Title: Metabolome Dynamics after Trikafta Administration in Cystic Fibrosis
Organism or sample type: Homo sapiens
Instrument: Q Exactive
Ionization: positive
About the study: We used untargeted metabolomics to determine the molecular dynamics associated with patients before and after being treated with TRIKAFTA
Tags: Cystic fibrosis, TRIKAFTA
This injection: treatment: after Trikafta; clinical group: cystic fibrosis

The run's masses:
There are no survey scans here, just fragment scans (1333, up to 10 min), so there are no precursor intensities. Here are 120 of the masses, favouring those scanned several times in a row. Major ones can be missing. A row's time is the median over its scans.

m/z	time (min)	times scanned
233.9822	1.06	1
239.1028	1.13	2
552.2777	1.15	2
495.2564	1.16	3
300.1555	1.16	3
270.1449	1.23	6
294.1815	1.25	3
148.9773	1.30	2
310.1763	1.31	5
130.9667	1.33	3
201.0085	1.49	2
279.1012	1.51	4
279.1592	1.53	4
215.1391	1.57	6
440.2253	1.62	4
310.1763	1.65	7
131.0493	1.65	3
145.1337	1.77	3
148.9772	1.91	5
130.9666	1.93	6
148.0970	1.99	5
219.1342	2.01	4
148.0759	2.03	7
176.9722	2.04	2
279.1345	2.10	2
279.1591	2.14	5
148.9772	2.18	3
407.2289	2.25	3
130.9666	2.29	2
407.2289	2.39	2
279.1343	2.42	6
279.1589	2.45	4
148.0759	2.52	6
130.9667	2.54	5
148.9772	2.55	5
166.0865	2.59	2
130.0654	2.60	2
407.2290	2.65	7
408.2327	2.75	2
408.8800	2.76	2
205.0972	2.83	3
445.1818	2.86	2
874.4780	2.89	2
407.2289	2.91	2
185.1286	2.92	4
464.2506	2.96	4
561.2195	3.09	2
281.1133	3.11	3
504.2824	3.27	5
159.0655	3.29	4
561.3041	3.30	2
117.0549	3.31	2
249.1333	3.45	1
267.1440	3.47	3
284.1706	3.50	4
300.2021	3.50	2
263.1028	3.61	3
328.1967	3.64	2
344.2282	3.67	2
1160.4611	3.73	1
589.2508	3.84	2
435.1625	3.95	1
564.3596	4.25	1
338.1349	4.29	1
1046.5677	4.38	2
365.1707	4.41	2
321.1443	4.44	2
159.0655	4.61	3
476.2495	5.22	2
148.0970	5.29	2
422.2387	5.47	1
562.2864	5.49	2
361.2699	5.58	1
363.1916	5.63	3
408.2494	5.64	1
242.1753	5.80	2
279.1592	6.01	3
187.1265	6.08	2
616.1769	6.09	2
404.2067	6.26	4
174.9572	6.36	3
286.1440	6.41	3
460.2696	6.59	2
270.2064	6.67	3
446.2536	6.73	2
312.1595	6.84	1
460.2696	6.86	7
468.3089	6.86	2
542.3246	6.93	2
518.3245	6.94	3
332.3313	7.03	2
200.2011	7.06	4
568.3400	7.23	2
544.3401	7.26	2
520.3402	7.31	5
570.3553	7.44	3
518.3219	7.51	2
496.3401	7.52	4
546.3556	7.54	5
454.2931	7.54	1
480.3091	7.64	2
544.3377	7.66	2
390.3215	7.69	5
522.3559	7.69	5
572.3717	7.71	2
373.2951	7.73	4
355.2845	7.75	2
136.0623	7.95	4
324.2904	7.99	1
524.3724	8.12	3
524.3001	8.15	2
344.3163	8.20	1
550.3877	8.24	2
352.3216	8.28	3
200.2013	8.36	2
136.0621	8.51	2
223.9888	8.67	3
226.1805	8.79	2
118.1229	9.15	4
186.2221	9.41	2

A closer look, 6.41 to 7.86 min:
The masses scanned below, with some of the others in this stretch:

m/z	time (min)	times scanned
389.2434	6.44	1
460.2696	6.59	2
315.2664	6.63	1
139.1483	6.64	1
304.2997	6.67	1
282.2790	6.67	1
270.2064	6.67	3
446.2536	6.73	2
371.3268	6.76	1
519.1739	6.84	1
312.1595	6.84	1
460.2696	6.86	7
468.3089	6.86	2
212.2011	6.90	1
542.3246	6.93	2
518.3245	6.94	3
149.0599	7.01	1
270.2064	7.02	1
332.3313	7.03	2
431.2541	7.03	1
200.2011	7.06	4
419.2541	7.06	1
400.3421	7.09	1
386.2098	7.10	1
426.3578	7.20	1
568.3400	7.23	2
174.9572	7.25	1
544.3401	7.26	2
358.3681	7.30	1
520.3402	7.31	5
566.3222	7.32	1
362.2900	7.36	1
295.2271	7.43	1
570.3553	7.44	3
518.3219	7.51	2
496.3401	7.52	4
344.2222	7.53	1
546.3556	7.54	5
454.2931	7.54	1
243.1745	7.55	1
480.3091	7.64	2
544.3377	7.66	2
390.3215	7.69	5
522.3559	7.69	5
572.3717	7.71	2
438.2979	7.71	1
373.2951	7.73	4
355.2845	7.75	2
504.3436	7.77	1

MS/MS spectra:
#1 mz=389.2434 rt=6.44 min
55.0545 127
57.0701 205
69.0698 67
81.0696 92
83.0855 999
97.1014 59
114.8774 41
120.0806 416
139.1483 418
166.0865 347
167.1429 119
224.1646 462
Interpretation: C22H33N2O4+; most likely C22H32N2O4 as [M+H]+. No structure assigned. Estimated probability 0.76.
Peak formulas, by exact mass: m/z 224.1646 C13H22NO2+ | m/z 167.1429 C11H19O+ | m/z 166.0865 C9H12NO2+ | m/z 139.1483 C10H19+ | m/z 120.0806 C8H10N+ | m/z 97.1014 C7H13+ | m/z 83.0855 C6H11+ | m/z 81.0696 C6H9+ | m/z 69.0698 C5H9+ | m/z 57.0701 C4H9+ | m/z 55.0545 C4H7+

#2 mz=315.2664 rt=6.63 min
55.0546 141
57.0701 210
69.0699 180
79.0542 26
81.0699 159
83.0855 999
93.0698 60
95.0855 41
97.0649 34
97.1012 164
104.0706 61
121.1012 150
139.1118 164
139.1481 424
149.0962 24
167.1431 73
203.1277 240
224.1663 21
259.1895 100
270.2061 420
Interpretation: By mass alone: 167.1431 C11H19O+, 139.1481 C10H19+, 139.1118 C9H15O+, 121.1012 C9H13+, 104.0706 C4H10NO2+, 97.1012 C7H13+, 93.0698 C7H9+, 83.0855 C6H11+, 81.0699 C6H9+, 69.0699 C5H9+, 57.0701 C4H9+, 55.0546 C4H7+. No confident formula. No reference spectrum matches.

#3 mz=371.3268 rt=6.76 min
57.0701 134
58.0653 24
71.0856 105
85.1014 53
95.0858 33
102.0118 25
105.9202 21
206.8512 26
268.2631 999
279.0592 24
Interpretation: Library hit: Myristamidopropyl betaine; C21H43N2O3; [M]+; CCCCCCCCCCCCCC(=O)NCCC[N+](C)(C)CC(=O)O. Chain isomers are possible.
Peak formulas, by exact mass: m/z 268.2631 C17H34NO+ | m/z 95.0858 C7H11+ | m/z 85.1014 C6H13+ | m/z 71.0856 C5H11+ | m/z 57.0701 C4H9+

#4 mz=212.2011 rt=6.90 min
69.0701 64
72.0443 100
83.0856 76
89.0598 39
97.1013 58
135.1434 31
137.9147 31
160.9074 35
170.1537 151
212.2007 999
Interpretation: Tentatively N-Ethyl-4-menthane-3-carboxamide, CCNC(=O)C1CC(C)CCC1C(C)C (C13H25NO, [M+H]+). Estimated probability 0.62. Likely class: Prenol lipids.
Peak formulas, by exact mass: m/z 212.2007 precursor | m/z 170.1537 C10H20NO+ | m/z 97.1013 C7H13+ | m/z 83.0856 C6H11+ | m/z 72.0443 C3H6NO+ | m/z 69.0701 C5H9+
Possible structures for C13H25NO [M+H]+ (probability): N-Ethyl-4-menthane-3-carboxamide, CCNC(=O)C1CC(C)CCC1C(C)C (0.62) | something else (0.38)

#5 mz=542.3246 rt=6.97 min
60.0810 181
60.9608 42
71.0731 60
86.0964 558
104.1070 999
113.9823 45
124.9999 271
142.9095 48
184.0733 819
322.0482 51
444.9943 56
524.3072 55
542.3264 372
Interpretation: Fragments are those of a lysophosphatidylcholine. Mass fits LPC 20:5, C28H48NO7P, as [M+H]+.
Peak formulas, by exact mass: m/z 542.3264 precursor | m/z 184.0733 C5H15NO4P+ | m/z 124.9999 C2H6O4P+ | m/z 113.9823 C3NO4+ | m/z 104.1070 C5H14NO+ | m/z 86.0964 C5H12N+ | m/z 60.0810 C3H10N+

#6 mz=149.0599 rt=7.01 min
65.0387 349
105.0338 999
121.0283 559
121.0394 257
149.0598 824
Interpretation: C9H9O2+; most likely C9H8O2 as [M+H]+. No structure assigned. Estimated probability 0.96.
Peak formulas, by exact mass: m/z 149.0598 precursor | m/z 121.0283 C7H5O2+ | m/z 105.0338 C7H5O+ | m/z 65.0387 C5H5+
Possible structures for C9H8O2 [M+H]+ (probability): Vinyl benzoate, C=COC(=O)c1ccccc1 (0.35) | 2H-1,5-benzodioxepine, C1=COc2ccccc2OC1 (0.15) | 6,7-didehydro-3,4-dihydro-2H-benzo[b][1,4]dioxepine, c1ccc2c(c#1)OCCCO2 (0.10) | something else (0.40)

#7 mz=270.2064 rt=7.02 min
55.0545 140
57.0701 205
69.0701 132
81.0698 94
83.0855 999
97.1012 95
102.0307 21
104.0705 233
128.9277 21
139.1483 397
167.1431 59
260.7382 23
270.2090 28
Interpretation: Likely N-[(Ethoxycarbonyl)methyl)-p-menthane-3-carboxamide, CCOC(=O)CNC(=O)C1CC(C)CCC1C(C)C (C15H27NO3, [M+H]+). Estimated probability 0.79. Likely class: Carboxylic acids and derivatives.
Peak formulas, by exact mass: m/z 270.2090 precursor | m/z 167.1431 C11H19O+ | m/z 139.1483 C10H19+ | m/z 104.0705 C4H10NO2+ | m/z 97.1012 C7H13+ | m/z 83.0855 C6H11+ | m/z 81.0698 C6H9+ | m/z 69.0701 C5H9+ | m/z 57.0701 C4H9+ | m/z 55.0545 C4H7+
Possible structures for C15H27NO3 [M+H]+ (probability): N-[(Ethoxycarbonyl)methyl)-p-menthane-3-carboxamide, CCOC(=O)CNC(=O)C1CC(C)CCC1C(C)C (0.79) | something else (0.21)

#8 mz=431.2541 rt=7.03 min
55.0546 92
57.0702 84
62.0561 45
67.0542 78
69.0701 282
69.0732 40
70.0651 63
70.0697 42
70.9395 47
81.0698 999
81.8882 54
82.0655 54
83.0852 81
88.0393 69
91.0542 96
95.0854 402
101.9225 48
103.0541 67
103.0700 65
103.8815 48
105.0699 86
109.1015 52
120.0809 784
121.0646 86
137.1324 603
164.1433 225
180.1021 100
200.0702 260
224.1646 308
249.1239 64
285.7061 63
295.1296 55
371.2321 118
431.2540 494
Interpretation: Tentatively COC(=O)C(Cc1ccccc1)NC(=O)C(CC(=O)O)NCC=C(C)CCC=C(C)C or a related isomer (C24H34N2O5, [M+H]+). Estimated probability 0.55. Likely class: Carboxylic acids and derivatives.
Peak formulas, by exact mass: m/z 431.2540 precursor | m/z 371.2321 C22H31N2O3+ | m/z 295.1296 C14H19N2O5+ | m/z 249.1239 C13H17N2O3+ | m/z 224.1646 C13H22NO2+ | m/z 200.0702 C12H10NO2+ | m/z 180.1021 C10H14NO2+ | m/z 164.1433 C11H18N+ | m/z 137.1324 C10H17+ | m/z 121.0646 C8H9O+ | m/z 120.0809 C8H10N+ | m/z 109.1015 C8H13+ | m/z 105.0699 C8H9+ | m/z 103.0541 C8H7+ | m/z 95.0854 C7H11+ | m/z 91.0542 C7H7+ | m/z 88.0393 C3H6NO2+ | m/z 83.0852 C6H11+ | m/z 82.0655 C5H8N+ | m/z 81.0698 C6H9+ | m/z 70.0651 C4H8N+ | m/z 69.0701 C5H9+ | m/z 67.0542 C5H7+ | m/z 57.0702 C4H9+ | m/z 55.0546 C4H7+

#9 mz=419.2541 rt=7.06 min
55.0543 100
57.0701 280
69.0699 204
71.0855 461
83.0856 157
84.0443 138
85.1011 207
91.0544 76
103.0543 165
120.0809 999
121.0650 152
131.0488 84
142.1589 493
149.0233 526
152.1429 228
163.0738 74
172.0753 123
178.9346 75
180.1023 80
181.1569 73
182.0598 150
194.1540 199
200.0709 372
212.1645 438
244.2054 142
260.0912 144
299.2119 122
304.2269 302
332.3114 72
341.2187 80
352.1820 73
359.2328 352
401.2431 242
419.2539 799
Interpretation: Ion formula C23H35N2O5+; adduct and structure open. Estimated probability 0.99. Likely class: Carboxylic acids and derivatives.
Peak formulas, by exact mass: m/z 419.2539 precursor | m/z 401.2431 C23H33N2O4+ | m/z 359.2328 C21H31N2O3+ | m/z 304.2269 C19H30NO2+ | m/z 299.2119 C19H27N2O+ | m/z 260.0912 C14H14NO4+ | m/z 244.2054 C17H26N+ | m/z 212.1645 C12H22NO2+ | m/z 200.0709 C12H10NO2+ | m/z 194.1540 C12H20NO+ | m/z 182.0598 C12H8NO+ | m/z 180.1023 C10H14NO2+ | m/z 172.0753 C11H10NO+ | m/z 152.1429 C10H18N+ | m/z 149.0233 C8H5O3+ | m/z 142.1589 C9H20N+ | m/z 131.0488 C9H7O+ | m/z 121.0650 C8H9O+ | m/z 120.0809 C8H10N+ | m/z 103.0543 C8H7+ | m/z 91.0544 C7H7+ | m/z 85.1011 C6H13+ | m/z 84.0443 C4H6NO+ | m/z 83.0856 C6H11+ | m/z 71.0855 C5H11+ | m/z 69.0699 C5H9+ | m/z 57.0701 C4H9+ | m/z 55.0543 C4H7+
Possible structures for C23H34N2O5 [M+H]+ (probability): COC(=O)C(Cc1ccccc1)NC(=O)C(CC(=O)O)NCC(C)CCC=C(C)C (in silico) (0.04) | COC(=O)C(Cc1ccccc1)NC(=O)C(CC(=O)O)NCCCC1CCCCC1 (0.04) | CCCCCCCCC=NC(CC(=O)O)C(=O)NC(Cc1ccccc1)C(=O)OC (in silico) (0.03) | something else (0.89)

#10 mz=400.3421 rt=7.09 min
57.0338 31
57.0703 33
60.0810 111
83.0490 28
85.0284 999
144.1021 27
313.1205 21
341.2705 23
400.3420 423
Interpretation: Ion formula C23H46NO4+; adduct and structure open. Estimated probability 1.00. Likely class: Fatty Acyls.
Peak formulas, by exact mass: m/z 400.3420 precursor | m/z 85.0284 C4H5O2+ | m/z 60.0810 C3H10N+

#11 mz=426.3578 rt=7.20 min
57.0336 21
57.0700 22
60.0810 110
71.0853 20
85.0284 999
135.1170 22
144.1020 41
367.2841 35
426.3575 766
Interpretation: Ion formula C25H48NO4+; adduct and structure open. Estimated probability 1.00. Likely class: Fatty Acyls.
Peak formulas, by exact mass: m/z 426.3575 precursor | m/z 144.1020 C7H14NO2+ | m/z 85.0284 C4H5O2+ | m/z 60.0810 C3H10N+

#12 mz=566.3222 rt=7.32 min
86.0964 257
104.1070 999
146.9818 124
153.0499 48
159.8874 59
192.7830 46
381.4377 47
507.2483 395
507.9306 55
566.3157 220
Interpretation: Tentatively the lipid LPC 20:4 (C28H50NO7P, [M+Na]+). Estimated probability 0.54.
Peak formulas, by exact mass: m/z 566.3157 precursor | m/z 507.2483 C25H41NaO7P+ | m/z 146.9818 C2H5NaO4P+ | m/z 104.1070 C5H14NO+ | m/z 86.0964 C5H12N+

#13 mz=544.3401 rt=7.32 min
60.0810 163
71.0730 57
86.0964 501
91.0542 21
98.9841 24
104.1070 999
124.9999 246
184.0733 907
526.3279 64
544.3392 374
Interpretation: Elutes with scan 12, and together they fit one molecule, C28H50NO7P, as [M+Na]+ there and [M+H]+ here. LPC 20:4, C28H50NO7P, [M+H]+; lysophosphatidylcholine by its class-specific fragments.
Peak formulas, by exact mass: m/z 544.3392 precursor | m/z 526.3279 C28H49NO6P+ | m/z 184.0733 C5H15NO4P+ | m/z 124.9999 C2H6O4P+ | m/z 104.1070 C5H14NO+ | m/z 86.0964 C5H12N+ | m/z 60.0810 C3H10N+

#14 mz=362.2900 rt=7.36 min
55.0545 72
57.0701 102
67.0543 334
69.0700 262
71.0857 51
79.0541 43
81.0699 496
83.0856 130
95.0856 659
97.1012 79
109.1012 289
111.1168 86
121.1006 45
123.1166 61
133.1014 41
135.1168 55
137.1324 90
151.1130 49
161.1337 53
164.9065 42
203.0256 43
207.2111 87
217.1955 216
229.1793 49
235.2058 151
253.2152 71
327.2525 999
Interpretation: C19H40NO5+; most likely C19H36O5 as [M+NH4]+. No structure assigned. Estimated probability 0.98.
Peak formulas, by exact mass: m/z 327.2525 C19H35O4+ | m/z 235.2058 C16H27O+ | m/z 229.1793 C13H25O3+ | m/z 217.1955 C16H25+ | m/z 137.1324 C10H17+ | m/z 135.1168 C10H15+ | m/z 133.1014 C10H13+ | m/z 123.1166 C9H15+ | m/z 121.1006 C9H13+ | m/z 111.1168 C8H15+ | m/z 109.1012 C8H13+ | m/z 97.1012 C7H13+ | m/z 95.0856 C7H11+ | m/z 83.0856 C6H11+ | m/z 81.0699 C6H9+ | m/z 79.0541 C6H7+ | m/z 71.0857 C5H11+ | m/z 69.0700 C5H9+ | m/z 67.0543 C5H7+ | m/z 57.0701 C4H9+ | m/z 55.0545 C4H7+

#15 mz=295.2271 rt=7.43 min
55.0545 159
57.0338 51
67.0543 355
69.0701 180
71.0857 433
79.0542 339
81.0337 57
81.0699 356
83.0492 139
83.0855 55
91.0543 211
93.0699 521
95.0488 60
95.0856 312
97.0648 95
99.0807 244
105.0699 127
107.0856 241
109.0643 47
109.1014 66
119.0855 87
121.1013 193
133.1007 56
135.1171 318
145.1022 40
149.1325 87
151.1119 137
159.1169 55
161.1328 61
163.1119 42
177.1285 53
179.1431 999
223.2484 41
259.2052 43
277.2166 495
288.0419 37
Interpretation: [M+H]+ of FA 18:3;O, C18H30O3; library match, given at the level the spectrum supports. Class: fatty acid.
Peak formulas, by exact mass: m/z 277.2166 C18H29O2+ | m/z 179.1431 C12H19O+ | m/z 163.1119 C11H15O+ | m/z 161.1328 C12H17+ | m/z 159.1169 C12H15+ | m/z 151.1119 C10H15O+ | m/z 149.1325 C11H17+ | m/z 135.1171 C10H15+ | m/z 133.1007 C10H13+ | m/z 121.1013 C9H13+ | m/z 119.0855 C9H11+ | m/z 109.1014 C8H13+ | m/z 109.0643 C7H9O+ | m/z 107.0856 C8H11+ | m/z 105.0699 C8H9+ | m/z 99.0807 C6H11O+ | m/z 97.0648 C6H9O+ | m/z 95.0856 C7H11+ | m/z 95.0488 C6H7O+ | m/z 93.0699 C7H9+ | m/z 91.0543 C7H7+ | m/z 83.0855 C6H11+ | m/z 83.0492 C5H7O+ | m/z 81.0699 C6H9+ | m/z 79.0542 C6H7+ | m/z 71.0857 C5H11+ | m/z 69.0701 C5H9+ | m/z 67.0543 C5H7+ | m/z 55.0545 C4H7+

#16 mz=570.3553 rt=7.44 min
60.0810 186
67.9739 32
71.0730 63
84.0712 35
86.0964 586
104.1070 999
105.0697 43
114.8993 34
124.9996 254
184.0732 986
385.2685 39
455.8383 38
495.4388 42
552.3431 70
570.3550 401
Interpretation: lysophosphatidylcholine; LPC 22:5; C30H52NO7P; [M+H]+.
Peak formulas, by exact mass: m/z 570.3550 precursor | m/z 552.3431 C30H51NO6P+ | m/z 184.0732 C5H15NO4P+ | m/z 124.9996 C2H6O4P+ | m/z 105.0697 C8H9+ | m/z 104.1070 C5H14NO+ | m/z 86.0964 C5H12N+ | m/z 60.0810 C3H10N+

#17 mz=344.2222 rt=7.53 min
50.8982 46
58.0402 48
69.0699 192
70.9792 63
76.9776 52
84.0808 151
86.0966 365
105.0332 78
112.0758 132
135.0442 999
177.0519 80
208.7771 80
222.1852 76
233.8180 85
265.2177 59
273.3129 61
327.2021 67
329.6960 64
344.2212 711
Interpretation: Tentatively Piperolein B, O=C(CCCCCCC=Cc1ccc2c(c1)OCO2)N1CCCCC1 (C21H29NO3, [M+H]+). Estimated probability 0.55. Likely class: Benzodioxoles.
Peak formulas, by exact mass: m/z 344.2212 precursor | m/z 222.1852 C14H24NO+ | m/z 135.0442 C8H7O2+ | m/z 112.0758 C6H10NO+ | m/z 105.0332 C7H5O+ | m/z 86.0966 C5H12N+ | m/z 84.0808 C5H10N+ | m/z 69.0699 C5H9+
Possible structures for C21H29NO3 [M+H]+ (probability): Piperolein B, O=C(CCCCCCC=Cc1ccc2c(c1)OCO2)N1CCCCC1 (0.55) | something else (0.45)

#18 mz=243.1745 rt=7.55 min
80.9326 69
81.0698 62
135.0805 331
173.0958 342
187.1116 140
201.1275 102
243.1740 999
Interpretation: Ion formula C17H23O+; adduct and structure open. Estimated probability 1.00.
Peak formulas, by exact mass: m/z 243.1740 precursor | m/z 201.1275 C14H17O+ | m/z 187.1116 C13H15O+ | m/z 173.0958 C12H13O+ | m/z 135.0805 C9H11O+ | m/z 81.0698 C6H9+

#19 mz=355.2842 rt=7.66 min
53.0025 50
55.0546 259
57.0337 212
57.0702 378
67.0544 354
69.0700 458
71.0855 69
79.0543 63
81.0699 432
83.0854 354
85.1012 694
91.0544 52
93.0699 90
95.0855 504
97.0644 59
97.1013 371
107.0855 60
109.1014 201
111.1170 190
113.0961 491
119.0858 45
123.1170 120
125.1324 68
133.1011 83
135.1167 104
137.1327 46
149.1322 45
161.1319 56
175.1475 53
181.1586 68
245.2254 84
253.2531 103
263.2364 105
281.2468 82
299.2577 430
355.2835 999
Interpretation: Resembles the [M+H-H2O]+ spectrum of MG 18:1 (m/z 339.2894); the precursor differs by +O. Ion formula C21H39O4+. Likely change: an extra oxygen (hydroxylated or oxidized form). Treat the relationship as a lead only.
Peak formulas, by exact mass: m/z 355.2835 precursor | m/z 281.2468 C18H33O2+ | m/z 263.2364 C18H31O+ | m/z 181.1586 C12H21O+ | m/z 149.1322 C11H17+ | m/z 137.1327 C10H17+ | m/z 135.1167 C10H15+ | m/z 123.1170 C9H15+ | m/z 113.0961 C7H13O+ | m/z 111.1170 C8H15+ | m/z 109.1014 C8H13+ | m/z 107.0855 C8H11+ | m/z 97.1013 C7H13+ | m/z 97.0644 C6H9O+ | m/z 95.0855 C7H11+ | m/z 93.0699 C7H9+ | m/z 91.0544 C7H7+ | m/z 85.1012 C6H13+ | m/z 83.0854 C6H11+ | m/z 81.0699 C6H9+ | m/z 79.0543 C6H7+ | m/z 71.0855 C5H11+ | m/z 69.0700 C5H9+ | m/z 67.0544 C5H7+ | m/z 57.0702 C4H9+ | m/z 57.0337 C3H5O+ | m/z 55.0546 C4H7+ | m/z 53.0025 C3HO+

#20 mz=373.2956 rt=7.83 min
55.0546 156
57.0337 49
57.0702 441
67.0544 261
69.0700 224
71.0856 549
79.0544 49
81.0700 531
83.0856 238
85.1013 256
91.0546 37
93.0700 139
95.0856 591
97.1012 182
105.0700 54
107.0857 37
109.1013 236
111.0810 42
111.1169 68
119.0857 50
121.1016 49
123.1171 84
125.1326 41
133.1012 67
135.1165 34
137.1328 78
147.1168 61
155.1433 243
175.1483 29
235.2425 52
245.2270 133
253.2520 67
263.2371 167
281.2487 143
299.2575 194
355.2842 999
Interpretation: Lipid MG 18:1;O (C21H40O5, [M+H]+); chains and positions are not fixed. Estimated probability 0.91.
Peak formulas, by exact mass: m/z 355.2842 C21H39O4+ | m/z 299.2575 C18H35O3+ | m/z 263.2371 C18H31O+ | m/z 253.2520 C17H33O+ | m/z 245.2270 C18H29+ | m/z 235.2425 C17H31+ | m/z 155.1433 C10H19O+ | m/z 147.1168 C11H15+ | m/z 137.1328 C10H17+ | m/z 133.1012 C10H13+ | m/z 125.1326 C9H17+ | m/z 123.1171 C9H15+ | m/z 121.1016 C9H13+ | m/z 119.0857 C9H11+ | m/z 111.1169 C8H15+ | m/z 111.0810 C7H11O+ | m/z 109.1013 C8H13+ | m/z 105.0700 C8H9+ | m/z 97.1012 C7H13+ | m/z 95.0856 C7H11+ | m/z 93.0700 C7H9+ | m/z 85.1013 C6H13+ | m/z 83.0856 C6H11+ | m/z 81.0700 C6H9+ | m/z 79.0544 C6H7+ | m/z 71.0856 C5H11+ | m/z 69.0700 C5H9+ | m/z 67.0544 C5H7+ | m/z 57.0702 C4H9+ | m/z 57.0337 C3H5O+ | m/z 55.0546 C4H7+

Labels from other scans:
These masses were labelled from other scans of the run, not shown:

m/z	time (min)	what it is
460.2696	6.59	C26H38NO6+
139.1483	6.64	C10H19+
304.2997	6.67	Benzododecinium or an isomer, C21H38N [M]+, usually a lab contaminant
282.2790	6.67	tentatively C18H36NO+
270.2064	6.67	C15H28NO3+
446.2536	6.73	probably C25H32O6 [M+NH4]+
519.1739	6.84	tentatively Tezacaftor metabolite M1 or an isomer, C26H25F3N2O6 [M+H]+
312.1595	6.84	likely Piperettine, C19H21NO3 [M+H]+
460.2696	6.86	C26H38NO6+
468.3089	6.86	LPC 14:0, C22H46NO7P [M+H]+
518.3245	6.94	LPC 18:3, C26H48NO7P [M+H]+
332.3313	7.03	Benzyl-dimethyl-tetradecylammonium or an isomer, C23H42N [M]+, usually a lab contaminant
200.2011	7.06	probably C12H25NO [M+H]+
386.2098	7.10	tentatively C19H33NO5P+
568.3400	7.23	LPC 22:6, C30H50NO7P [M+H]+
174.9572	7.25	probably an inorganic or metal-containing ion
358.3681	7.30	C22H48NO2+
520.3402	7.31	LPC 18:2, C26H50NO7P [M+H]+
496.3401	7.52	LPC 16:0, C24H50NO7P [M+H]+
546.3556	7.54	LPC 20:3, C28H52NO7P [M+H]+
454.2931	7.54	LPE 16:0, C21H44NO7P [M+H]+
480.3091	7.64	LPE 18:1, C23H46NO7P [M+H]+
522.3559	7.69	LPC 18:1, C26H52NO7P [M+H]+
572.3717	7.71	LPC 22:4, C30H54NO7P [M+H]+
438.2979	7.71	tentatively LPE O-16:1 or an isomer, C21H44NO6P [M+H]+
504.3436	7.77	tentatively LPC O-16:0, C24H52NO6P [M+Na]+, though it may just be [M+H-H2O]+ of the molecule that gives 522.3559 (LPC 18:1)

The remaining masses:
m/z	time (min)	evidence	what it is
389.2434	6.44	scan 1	probably C22H32N2O4 [M+H]+
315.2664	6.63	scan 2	unassigned
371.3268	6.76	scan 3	putatively Myristamidopropyl betaine or an isomer, C21H43N2O3 [M]+, usually a lab contaminant
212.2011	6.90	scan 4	tentatively N-Ethyl-4-menthane-3-carboxamide, C13H25NO [M+H]+
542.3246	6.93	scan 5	LPC 20:5, C28H48NO7P [M+H]+
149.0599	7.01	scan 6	probably C9H8O2 [M+H]+
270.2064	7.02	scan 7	likely N-[(Ethoxycarbonyl)methyl)-p-menthane-3-carboxamide, C15H27NO3 [M+H]+
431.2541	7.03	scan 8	tentatively COC(=O)C(Cc1ccccc1)NC(=O)C(CC(=O)O)NCC=C(C)CCC=C(C)C or an isomer, C24H34N2O5 [M+H]+
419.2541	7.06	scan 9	C23H35N2O5+
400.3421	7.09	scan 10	C23H46NO4+
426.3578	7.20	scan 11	C25H48NO4+
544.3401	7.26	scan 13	LPC 20:4, C28H50NO7P [M+H]+
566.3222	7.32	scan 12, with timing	probably [M+Na]+ of the molecule that gives 544.3401 (LPC 20:4)
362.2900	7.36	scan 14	probably C19H36O5 [M+NH4]+
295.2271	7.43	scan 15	putatively FA 18:3;O, C18H30O3 [M+H]+
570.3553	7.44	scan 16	LPC 22:5, C30H52NO7P [M+H]+
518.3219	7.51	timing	probably [M+Na]+ of the molecule that gives 496.3401 (LPC 16:0)
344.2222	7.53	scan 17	tentatively Piperolein B, C21H29NO3 [M+H]+
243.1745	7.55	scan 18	C17H23O+
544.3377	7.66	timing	probably [M+Na]+ of the molecule that gives 522.3559 (LPC 18:1)
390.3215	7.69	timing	probably [M+NH4]+ of the molecule that gives 373.2951 (MG 18:1;O)
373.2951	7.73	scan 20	MG 18:1;O, C21H40O5 [M+H]+
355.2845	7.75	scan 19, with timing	probably [M+H-H2O]+ of the molecule that gives 373.2951 (MG 18:1;O)

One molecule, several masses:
- At 7.26 min, 2 masses probably come from one molecule, LPC 20:4 (C28H50NO7P): 544.3401 [M+H]+ and 566.3222 [M+Na]+.
- At 7.52 min, 2 masses probably come from one molecule, LPC 16:0 (C24H50NO7P): 496.3401 [M+H]+ and 518.3219 [M+Na]+.
- At 7.69 min, 2 masses probably come from one molecule, LPC 18:1 (C26H52NO7P): 522.3559 [M+H]+ and 544.3377 [M+Na]+.
- At 7.73 min, 3 masses probably come from one molecule, MG 18:1;O (C21H40O5): 373.2951 [M+H]+, 390.3215 [M+NH4]+ and 355.2845 [M+H-H2O]+.